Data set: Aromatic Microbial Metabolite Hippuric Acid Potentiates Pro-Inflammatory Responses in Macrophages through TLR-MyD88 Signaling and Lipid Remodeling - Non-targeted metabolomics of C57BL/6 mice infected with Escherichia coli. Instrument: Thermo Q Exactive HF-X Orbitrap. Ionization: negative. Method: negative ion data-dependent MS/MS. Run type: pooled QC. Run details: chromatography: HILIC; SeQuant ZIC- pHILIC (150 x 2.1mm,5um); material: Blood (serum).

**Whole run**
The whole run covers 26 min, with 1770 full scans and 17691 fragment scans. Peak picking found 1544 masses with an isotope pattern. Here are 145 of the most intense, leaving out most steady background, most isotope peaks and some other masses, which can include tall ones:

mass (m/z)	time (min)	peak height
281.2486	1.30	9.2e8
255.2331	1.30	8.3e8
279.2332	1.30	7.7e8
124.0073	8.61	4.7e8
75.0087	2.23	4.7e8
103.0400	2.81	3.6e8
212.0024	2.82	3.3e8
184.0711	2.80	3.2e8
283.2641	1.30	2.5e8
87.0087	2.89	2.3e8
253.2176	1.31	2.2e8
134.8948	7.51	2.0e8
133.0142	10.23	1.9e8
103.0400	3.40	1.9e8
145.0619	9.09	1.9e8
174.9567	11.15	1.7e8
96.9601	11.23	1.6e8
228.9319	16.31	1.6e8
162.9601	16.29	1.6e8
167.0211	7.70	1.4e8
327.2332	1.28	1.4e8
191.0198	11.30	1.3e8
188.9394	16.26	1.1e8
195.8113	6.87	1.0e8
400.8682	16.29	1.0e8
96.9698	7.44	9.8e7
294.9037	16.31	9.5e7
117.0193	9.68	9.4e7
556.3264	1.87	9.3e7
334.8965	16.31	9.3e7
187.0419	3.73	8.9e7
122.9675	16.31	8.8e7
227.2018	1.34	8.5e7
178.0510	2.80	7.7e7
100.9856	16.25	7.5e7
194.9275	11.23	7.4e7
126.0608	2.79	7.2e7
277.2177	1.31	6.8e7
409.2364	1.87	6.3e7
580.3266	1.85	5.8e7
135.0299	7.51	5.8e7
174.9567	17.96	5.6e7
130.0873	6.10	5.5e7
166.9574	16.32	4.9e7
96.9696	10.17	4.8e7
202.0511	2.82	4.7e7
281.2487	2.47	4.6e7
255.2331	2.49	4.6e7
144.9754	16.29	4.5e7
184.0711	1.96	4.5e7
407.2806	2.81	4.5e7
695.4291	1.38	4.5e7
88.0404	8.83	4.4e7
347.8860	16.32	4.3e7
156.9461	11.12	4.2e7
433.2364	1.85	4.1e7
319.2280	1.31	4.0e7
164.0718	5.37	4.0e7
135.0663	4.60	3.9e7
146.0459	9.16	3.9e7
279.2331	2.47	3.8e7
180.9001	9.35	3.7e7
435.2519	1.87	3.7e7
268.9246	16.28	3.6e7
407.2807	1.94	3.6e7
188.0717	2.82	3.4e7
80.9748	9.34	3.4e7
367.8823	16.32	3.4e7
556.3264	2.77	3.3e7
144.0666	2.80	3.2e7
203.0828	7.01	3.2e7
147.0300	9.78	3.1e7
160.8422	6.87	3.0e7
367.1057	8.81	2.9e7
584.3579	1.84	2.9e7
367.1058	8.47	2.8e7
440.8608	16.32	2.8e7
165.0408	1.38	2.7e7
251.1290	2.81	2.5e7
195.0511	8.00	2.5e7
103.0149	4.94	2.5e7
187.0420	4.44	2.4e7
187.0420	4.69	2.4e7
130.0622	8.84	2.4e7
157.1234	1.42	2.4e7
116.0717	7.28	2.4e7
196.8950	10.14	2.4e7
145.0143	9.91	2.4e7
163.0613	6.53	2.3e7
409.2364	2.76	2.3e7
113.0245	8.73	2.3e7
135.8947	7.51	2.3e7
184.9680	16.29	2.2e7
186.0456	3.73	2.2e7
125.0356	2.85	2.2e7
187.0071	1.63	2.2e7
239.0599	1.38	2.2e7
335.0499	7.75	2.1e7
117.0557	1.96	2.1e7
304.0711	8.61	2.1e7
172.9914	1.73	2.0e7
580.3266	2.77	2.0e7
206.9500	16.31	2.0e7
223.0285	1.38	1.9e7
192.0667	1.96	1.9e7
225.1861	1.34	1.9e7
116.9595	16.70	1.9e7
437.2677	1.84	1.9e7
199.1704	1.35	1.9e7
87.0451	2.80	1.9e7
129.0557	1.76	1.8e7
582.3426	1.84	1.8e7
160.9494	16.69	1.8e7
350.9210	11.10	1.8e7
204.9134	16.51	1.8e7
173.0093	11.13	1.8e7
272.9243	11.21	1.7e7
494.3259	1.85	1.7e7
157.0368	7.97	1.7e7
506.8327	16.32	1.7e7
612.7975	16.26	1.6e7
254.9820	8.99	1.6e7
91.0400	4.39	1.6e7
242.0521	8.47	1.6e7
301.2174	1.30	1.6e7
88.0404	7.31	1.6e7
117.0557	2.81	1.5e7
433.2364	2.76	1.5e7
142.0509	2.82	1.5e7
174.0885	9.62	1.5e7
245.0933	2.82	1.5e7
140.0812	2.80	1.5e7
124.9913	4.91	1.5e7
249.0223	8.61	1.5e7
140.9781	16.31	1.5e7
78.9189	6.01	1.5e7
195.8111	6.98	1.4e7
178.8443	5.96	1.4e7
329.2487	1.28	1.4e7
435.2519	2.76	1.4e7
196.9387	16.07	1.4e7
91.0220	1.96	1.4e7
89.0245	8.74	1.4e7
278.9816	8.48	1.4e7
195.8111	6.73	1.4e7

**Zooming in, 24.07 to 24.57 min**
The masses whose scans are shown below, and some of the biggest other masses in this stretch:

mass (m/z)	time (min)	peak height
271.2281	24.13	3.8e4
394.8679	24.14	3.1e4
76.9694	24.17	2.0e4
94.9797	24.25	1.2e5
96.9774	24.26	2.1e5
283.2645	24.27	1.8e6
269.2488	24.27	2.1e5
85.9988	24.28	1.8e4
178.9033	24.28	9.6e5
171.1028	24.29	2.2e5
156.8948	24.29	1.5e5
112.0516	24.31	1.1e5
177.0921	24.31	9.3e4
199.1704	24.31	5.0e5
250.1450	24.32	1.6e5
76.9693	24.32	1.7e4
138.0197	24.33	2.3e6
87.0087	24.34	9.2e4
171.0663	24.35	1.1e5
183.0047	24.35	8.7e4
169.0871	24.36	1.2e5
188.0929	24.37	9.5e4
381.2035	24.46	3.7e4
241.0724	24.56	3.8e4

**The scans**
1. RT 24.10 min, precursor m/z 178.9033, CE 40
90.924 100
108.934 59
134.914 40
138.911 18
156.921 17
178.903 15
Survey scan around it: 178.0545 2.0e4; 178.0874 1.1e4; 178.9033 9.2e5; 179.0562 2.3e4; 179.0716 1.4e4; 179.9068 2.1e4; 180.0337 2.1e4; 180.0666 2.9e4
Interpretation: Likely inorganic or metal-containing ion.

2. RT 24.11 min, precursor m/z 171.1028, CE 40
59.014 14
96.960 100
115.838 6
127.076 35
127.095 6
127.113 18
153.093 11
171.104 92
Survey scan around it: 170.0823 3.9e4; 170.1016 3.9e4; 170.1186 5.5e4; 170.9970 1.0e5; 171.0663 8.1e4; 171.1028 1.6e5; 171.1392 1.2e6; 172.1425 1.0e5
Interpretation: Best ion formula, uncertain: C9H15O3-. The spectrum may be mixed.

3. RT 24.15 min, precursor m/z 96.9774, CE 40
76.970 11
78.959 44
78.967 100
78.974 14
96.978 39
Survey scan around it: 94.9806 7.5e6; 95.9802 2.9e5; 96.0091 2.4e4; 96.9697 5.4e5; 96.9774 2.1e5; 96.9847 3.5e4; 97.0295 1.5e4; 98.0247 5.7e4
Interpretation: Likely inorganic or metal-containing ion. The spectrum may be mixed.

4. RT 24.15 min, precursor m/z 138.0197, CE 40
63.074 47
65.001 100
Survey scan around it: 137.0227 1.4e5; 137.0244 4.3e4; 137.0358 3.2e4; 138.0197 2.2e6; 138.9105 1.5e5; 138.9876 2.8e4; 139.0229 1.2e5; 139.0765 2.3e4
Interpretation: Best ion formula, uncertain: C6H4NO3-. A better scan would help confirm this.

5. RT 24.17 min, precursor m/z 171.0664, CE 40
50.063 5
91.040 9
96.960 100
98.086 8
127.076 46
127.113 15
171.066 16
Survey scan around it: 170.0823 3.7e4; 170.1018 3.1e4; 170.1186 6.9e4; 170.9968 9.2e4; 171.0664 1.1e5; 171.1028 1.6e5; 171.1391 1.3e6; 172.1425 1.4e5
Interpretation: Ion formula C8H11O4-; adduct and structure open. The spectrum may be mixed.

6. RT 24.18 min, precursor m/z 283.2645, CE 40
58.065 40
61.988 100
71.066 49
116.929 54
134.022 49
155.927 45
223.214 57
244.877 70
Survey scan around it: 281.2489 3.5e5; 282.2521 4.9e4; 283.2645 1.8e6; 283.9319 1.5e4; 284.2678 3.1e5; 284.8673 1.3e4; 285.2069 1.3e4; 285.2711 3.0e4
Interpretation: Best ion formula, uncertain: C18H35O2-. Some main peaks are unassigned, so the spectrum may be mixed.

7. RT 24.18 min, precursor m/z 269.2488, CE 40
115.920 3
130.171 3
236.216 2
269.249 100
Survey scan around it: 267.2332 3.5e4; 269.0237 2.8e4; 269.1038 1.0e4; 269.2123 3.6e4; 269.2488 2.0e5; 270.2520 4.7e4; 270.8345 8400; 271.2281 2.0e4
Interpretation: Best ion formula, uncertain: C17H33O2-.

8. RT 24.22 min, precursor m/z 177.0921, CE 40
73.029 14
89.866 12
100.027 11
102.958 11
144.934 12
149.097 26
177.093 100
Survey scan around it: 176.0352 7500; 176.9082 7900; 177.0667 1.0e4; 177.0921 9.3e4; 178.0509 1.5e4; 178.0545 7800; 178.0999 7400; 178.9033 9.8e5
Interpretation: C11H13O2-; most likely C11H14O2 as [M-H]-. No structure assigned.

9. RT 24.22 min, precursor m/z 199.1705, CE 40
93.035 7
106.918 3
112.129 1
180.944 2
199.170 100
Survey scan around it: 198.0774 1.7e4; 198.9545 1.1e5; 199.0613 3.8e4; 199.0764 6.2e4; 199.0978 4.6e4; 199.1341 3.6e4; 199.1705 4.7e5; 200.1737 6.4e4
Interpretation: C12H23O2-; most likely C12H24O2 as [M-H]-. No structure assigned.

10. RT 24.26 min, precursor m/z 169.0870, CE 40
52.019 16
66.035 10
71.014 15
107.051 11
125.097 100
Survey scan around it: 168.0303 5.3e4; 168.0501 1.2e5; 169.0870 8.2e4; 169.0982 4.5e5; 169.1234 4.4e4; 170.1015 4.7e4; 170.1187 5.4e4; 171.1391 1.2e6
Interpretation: C9H13O3-; most likely C9H14O3 as [M-H]-. No structure assigned.
Chance of each structure for C9H14O3 [M-H]-:
  9% CC(=O)C1CC(C(=O)O)C1(C)C
  8% 2,2-dimethyl-4-oxocyclohexane-1-carboxylic acid, CC1(C)CC(=O)CCC1C(=O)O
  5% 3,3-dimethyl-4-oxocyclohexane-1-carboxylic acid, CC1(C)CC(C(=O)O)CCC1=O
  4% 2,2-dimethyl-5-oxocyclohexane-1-carboxylic acid, CC1(C)CCC(=O)CC1C(=O)O
  3% 1-methyl-2-oxabicyclo[2.2.2]octane-3-carboxylic acid, CC12CCC(CC1)C(C(=O)O)O2
  71% none of these
Peak formulas, by exact mass:
  71.014 C3H3O2- (loss of C6H10O)
  107.051 C7H7O- (loss of C2H6O2)
  125.097 C8H13O- (loss of CO2)

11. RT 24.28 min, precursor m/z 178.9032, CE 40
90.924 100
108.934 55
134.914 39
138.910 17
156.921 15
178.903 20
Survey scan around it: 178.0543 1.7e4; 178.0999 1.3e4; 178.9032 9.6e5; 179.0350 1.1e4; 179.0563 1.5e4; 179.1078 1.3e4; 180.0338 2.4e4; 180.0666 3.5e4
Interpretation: Likely inorganic or metal-containing ion.

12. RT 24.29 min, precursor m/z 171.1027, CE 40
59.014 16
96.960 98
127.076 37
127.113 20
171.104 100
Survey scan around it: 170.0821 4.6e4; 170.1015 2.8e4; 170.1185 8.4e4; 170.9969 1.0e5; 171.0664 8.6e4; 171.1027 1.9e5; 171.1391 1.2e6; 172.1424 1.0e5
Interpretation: Best ion formula, uncertain: C9H15O3-. The spectrum may be mixed.

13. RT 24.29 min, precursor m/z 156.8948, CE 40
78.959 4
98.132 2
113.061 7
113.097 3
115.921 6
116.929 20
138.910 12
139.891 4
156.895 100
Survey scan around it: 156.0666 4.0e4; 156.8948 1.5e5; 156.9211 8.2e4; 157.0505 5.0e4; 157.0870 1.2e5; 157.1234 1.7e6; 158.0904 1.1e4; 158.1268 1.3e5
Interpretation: Likely inorganic or metal-containing ion. The spectrum may be mixed.

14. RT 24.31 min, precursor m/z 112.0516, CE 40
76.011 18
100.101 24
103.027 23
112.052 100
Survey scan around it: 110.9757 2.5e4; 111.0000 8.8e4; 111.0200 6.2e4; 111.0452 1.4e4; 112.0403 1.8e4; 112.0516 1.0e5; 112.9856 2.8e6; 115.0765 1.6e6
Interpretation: Best ion formula, uncertain: C4H6N3O-.

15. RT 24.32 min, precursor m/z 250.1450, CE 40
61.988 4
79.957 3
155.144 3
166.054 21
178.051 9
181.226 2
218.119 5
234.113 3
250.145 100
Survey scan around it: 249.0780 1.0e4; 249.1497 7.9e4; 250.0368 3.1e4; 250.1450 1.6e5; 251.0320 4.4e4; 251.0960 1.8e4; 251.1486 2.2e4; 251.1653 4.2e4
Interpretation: Best ion formula, uncertain: C14H20NO3-.

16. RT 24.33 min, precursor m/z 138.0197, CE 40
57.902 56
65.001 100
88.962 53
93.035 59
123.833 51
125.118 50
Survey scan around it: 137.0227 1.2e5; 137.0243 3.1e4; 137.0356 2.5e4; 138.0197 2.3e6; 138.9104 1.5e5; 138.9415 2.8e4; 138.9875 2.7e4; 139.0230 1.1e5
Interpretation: C6H4NO3-; most likely C6H5NO3 as [M-H]-. No structure assigned.

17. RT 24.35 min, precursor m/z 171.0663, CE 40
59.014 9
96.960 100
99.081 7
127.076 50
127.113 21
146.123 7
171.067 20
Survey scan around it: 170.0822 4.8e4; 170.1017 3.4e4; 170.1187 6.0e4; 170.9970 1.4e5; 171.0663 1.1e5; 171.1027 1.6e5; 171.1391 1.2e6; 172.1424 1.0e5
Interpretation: Ion formula C8H11O4-; adduct and structure open. The spectrum may be mixed.

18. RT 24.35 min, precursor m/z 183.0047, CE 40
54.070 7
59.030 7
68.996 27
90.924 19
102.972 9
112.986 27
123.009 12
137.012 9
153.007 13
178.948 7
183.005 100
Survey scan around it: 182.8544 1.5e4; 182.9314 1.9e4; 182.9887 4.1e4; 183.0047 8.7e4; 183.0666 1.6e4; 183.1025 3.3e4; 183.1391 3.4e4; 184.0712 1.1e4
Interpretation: Best ion formula, uncertain: C6H3N2O5-. The call may need more than this one scan. The spectrum may be mixed.

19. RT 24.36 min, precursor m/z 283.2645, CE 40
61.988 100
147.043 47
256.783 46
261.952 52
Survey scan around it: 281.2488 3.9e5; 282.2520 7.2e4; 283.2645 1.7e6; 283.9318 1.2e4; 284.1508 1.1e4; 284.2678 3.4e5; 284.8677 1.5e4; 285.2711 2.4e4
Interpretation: Ion formula C18H35O2-; adduct and structure open. Some main peaks are unassigned, so the spectrum may be mixed.

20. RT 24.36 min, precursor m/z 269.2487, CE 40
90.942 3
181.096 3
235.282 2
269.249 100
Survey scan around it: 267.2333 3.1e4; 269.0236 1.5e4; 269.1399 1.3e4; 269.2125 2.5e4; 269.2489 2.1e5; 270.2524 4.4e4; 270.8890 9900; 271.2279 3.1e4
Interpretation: Best ion formula, uncertain: C17H33O2-.

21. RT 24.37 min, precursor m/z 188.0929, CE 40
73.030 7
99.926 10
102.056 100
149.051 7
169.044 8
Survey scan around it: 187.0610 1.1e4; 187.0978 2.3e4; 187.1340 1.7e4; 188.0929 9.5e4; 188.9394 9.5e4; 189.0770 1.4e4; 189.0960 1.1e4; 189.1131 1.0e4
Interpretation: Ion formula C8H14NO4-; adduct and structure open. Class: Carboxylic acids and derivatives.
Peak formulas, by exact mass:
  73.030 C3H5O2-
  102.056 C4H8NO2- (loss of C4H6O2)

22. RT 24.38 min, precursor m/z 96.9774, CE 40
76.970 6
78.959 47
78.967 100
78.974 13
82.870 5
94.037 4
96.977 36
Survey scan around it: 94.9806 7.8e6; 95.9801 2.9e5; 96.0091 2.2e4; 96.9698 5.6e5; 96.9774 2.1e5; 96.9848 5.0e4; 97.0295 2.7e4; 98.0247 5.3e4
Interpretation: Likely inorganic or metal-containing ion. The spectrum may be mixed.

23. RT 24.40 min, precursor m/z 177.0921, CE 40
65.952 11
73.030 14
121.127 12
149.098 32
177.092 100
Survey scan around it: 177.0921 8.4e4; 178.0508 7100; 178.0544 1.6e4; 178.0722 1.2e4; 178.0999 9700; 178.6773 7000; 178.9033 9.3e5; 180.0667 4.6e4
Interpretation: C11H13O2-; most likely C11H14O2 as [M-H]-. No structure assigned.
Peak formulas, by exact mass:
  73.030 C3H5O2-
  149.098 C10H13O- (loss of CO)
  177.092 C11H13O2- precursor

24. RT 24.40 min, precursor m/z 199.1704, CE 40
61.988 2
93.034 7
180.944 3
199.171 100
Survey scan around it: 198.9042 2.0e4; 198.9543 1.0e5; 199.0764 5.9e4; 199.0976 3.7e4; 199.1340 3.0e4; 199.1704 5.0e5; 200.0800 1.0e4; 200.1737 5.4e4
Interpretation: Ion formula C12H23O2-; adduct and structure open.

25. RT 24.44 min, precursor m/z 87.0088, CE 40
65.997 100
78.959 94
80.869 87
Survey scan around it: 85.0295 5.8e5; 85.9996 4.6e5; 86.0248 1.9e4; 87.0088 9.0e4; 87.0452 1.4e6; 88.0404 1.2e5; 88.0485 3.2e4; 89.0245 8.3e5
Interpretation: Best ion formula, uncertain: C3H3O3-. The spectrum may be mixed.

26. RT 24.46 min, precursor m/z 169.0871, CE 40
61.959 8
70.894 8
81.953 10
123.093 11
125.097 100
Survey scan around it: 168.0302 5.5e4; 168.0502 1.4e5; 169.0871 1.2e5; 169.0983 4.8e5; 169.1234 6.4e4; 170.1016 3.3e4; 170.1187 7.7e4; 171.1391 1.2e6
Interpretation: C9H13O3-; most likely C9H14O3 as [M-H]-. No structure assigned. The spectrum may be mixed.
Peak formulas, by exact mass:
  125.097 C8H13O- (loss of CO2)

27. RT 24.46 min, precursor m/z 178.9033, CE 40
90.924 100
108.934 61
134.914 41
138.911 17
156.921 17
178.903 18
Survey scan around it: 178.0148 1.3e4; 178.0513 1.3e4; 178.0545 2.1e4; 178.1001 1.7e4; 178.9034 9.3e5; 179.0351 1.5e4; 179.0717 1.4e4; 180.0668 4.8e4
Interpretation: Likely inorganic or metal-containing ion.

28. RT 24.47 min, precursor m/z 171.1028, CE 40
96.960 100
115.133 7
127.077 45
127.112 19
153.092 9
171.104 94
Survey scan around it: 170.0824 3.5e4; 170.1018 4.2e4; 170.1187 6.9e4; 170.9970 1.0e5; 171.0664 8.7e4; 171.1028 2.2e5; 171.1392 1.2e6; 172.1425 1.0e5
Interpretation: Best ion formula, uncertain: C9H15O3-. The spectrum may be mixed.

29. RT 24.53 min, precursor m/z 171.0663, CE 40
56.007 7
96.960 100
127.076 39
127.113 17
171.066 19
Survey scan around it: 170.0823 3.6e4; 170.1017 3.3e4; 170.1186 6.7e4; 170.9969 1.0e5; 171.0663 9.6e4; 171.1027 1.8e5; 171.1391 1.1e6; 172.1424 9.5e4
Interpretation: Ion formula C8H11O4-; adduct and structure open. The spectrum may be mixed.

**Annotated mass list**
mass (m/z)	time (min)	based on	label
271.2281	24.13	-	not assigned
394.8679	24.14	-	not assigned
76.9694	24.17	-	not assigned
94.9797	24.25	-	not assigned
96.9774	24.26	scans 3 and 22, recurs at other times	probably an inorganic or metal-containing ion (perhaps background, or a peak's tail)
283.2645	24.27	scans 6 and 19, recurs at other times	tentatively C18H35O2- (the spectrum may be mixed) (perhaps background, or a peak's tail)
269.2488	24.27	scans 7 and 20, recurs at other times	tentatively C17H33O2- (perhaps background, or a peak's tail)
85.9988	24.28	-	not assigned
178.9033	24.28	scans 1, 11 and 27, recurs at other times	probably an inorganic or metal-containing ion (perhaps background, or a peak's tail)
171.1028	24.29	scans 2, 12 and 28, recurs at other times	tentatively C9H15O3- (the spectrum may be mixed) (perhaps background, or a peak's tail)
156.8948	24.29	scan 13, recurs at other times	probably an inorganic or metal-containing ion (perhaps background, or a peak's tail)
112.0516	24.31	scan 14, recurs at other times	tentatively C4H6N3O- (perhaps background, or a peak's tail)
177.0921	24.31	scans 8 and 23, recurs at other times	probably C11H14O2 [M-H]- (perhaps background, or a peak's tail)
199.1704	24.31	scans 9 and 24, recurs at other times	probably C12H24O2 [M-H]- (perhaps background, or a peak's tail)
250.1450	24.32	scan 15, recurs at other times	tentatively C14H20NO3- (perhaps background, or a peak's tail)
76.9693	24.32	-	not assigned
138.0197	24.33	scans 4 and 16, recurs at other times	probably C6H5NO3 [M-H]- (perhaps background, or a peak's tail)
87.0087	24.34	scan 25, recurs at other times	tentatively C3H3O3- (the spectrum may be mixed) (perhaps background, or a peak's tail)
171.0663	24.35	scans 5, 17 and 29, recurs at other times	probably C8H11O4- (the spectrum may be mixed) (perhaps background, or a peak's tail)
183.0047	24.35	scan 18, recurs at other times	tentatively C6H3N2O5- (the spectrum may be mixed) (perhaps background, or a peak's tail)
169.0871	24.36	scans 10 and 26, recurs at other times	probably C9H14O3 [M-H]- (perhaps background, or a peak's tail)
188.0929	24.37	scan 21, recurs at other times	C8H14NO4- (perhaps background, or a peak's tail)
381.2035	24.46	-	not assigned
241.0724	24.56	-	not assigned